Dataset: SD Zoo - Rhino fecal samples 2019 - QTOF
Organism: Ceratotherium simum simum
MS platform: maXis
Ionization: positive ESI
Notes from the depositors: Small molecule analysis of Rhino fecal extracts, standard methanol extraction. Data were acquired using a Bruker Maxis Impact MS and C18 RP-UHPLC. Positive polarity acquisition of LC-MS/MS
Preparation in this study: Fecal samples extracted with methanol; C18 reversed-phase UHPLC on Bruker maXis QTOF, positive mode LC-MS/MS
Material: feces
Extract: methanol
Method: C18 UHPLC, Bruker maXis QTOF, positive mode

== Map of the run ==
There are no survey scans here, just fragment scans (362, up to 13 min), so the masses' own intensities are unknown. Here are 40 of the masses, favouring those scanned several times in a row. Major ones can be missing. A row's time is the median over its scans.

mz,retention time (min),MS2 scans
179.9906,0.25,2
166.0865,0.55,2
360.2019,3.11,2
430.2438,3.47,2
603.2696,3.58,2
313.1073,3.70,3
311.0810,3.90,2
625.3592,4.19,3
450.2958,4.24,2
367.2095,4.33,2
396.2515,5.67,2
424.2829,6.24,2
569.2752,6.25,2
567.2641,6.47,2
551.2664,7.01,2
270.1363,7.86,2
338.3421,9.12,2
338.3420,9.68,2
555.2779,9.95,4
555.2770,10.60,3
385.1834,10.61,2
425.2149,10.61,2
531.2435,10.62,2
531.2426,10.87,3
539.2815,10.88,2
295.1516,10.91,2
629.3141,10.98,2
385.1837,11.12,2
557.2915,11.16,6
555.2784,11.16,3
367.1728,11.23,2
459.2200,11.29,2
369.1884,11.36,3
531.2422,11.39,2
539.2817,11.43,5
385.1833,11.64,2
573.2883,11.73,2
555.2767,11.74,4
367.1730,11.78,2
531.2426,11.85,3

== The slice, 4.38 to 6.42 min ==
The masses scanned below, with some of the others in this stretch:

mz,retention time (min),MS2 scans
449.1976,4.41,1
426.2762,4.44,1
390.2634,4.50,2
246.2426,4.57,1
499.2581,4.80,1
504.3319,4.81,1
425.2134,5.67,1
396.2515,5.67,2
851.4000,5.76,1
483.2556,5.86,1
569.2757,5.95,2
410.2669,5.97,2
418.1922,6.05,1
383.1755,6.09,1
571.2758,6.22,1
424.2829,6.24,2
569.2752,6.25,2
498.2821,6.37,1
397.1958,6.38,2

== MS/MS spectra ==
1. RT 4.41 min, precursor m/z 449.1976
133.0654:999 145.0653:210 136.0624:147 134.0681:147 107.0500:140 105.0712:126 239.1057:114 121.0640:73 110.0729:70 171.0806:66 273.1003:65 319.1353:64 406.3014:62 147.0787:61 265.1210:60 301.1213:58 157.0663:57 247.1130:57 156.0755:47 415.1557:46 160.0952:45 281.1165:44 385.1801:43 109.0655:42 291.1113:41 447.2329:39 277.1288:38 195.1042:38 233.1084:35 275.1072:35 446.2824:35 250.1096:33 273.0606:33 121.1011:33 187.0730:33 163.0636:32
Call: Likely formula C27H28O6 ([M+H]+, ion C27H29O6+). Confidence 0.85.
Peaks:
  415.1557 = C26H23O5+
  385.1801 = C26H25O3+ (loss of CH2O2 + H2O)
  319.1353 = C21H19O3+
  301.1213 = C21H17O2+
  281.1165 = C18H17O3+
  247.1130 = C18H15O+
  239.1057 = C16H15O2+
  171.0806 = C12H11O+
  157.0663 = C11H9O+
  145.0653 = C10H9O+
  133.0654 = C9H9O+
  109.0655 = C7H9O+
  107.0500 = C7H7O+
  105.0712 = C8H9+

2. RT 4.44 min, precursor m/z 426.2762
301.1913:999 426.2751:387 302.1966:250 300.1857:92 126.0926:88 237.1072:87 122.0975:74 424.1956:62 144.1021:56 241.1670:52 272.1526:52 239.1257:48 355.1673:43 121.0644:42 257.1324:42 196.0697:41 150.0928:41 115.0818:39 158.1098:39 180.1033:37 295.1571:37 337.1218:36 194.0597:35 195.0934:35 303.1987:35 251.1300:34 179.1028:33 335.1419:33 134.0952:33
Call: Fragments with one fitting formula: 126.0926 C7H12NO+, 122.0975 C8H12N+. No formula scored well. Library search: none.

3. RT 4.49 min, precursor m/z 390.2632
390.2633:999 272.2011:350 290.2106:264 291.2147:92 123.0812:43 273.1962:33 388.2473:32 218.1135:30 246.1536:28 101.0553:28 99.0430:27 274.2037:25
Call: Likely formula C23H35NO4 ([M+H]+, ion C23H36NO4+). Confidence 0.77.
Peaks:
  390.2633 = C23H36NO4+ (precursor)
  290.2106 = C18H28NO2+
  272.2011 = C18H26NO+
  123.0812 = C8H11O+

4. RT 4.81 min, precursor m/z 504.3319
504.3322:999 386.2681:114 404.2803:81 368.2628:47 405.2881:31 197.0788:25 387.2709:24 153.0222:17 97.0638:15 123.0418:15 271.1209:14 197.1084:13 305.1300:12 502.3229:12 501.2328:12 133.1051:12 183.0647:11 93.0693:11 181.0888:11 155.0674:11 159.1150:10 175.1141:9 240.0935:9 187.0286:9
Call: Tentative composition C29H46NO6+. Confidence 0.69.
Peaks:
  504.3322 = C29H46NO6+ (precursor)
  404.2803 = C24H38NO4+
  368.2628 = C24H34NO2+
  183.0647 = C9H11O4+
  93.0693 = C7H9+

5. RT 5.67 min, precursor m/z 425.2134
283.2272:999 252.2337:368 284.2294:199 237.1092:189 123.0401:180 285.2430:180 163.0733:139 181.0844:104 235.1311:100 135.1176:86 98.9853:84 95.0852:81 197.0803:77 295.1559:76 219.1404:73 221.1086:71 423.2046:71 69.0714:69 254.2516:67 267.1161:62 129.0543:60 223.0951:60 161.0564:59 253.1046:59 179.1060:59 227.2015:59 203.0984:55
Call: Fragments with one fitting formula: 135.1176 C10H15+, 69.0714 C5H9+. No formula scored well. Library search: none.

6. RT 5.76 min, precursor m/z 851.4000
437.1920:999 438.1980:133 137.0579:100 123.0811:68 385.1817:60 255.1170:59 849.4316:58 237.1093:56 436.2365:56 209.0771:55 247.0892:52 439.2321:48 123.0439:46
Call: Tentative composition C48H60NaO12+. This scan alone may not settle the call. Confidence 0.77.
Peaks:
  123.0811 = C8H11O+

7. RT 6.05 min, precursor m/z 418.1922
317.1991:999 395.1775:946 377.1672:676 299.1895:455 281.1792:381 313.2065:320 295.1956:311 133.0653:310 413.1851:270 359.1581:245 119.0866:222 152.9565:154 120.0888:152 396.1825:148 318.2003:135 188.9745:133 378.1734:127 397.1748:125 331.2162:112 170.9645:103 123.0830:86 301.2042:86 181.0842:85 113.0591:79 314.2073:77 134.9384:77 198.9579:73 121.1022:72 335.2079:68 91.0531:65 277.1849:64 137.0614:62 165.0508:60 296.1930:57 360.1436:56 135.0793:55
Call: Fragments with one fitting formula: 121.1022 C9H13+, 119.0866 C9H11+. No formula scored well. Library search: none.

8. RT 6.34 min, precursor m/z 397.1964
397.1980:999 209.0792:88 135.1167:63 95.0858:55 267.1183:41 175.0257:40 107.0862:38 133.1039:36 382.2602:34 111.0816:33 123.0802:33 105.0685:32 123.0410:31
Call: Likely formula C20H26F6O ([M+H]+, ion C20H27F6O+). Confidence 0.74.
Possible structures for C20H26F6O [M+H]+ (probability):
  C=CC1CC(CCC23CC4CC(CC(C4)C2)C3)OC1(C(F)(F)F)C(F)(F)F, p=44%
  not listed, p=56%
Peaks:
  397.1980 = C20H27F6O+ (precursor)
  135.1167 = C10H15+
  133.1039 = C7H14FO+
  123.0802 = C8H11O+
  111.0816 = C7H11O+
  95.0858 = C7H11+

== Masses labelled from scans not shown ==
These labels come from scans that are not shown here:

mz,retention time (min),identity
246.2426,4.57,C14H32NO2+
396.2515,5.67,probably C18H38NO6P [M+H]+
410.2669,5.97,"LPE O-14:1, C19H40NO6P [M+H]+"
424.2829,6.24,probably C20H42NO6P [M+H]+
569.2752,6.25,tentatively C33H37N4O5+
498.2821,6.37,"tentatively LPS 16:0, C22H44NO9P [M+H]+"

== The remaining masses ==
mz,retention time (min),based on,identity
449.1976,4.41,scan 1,probably C27H28O6 [M+H]+
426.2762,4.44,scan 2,unlabelled
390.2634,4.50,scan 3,probably C23H35NO4 [M+H]+
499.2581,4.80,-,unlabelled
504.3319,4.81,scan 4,tentatively C29H46NO6+
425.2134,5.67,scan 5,unlabelled
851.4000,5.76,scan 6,tentatively C48H60NaO12+
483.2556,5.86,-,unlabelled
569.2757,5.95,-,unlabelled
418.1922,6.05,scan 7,unlabelled
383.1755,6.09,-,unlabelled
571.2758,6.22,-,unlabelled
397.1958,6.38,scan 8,probably C20H26F6O [M+H]+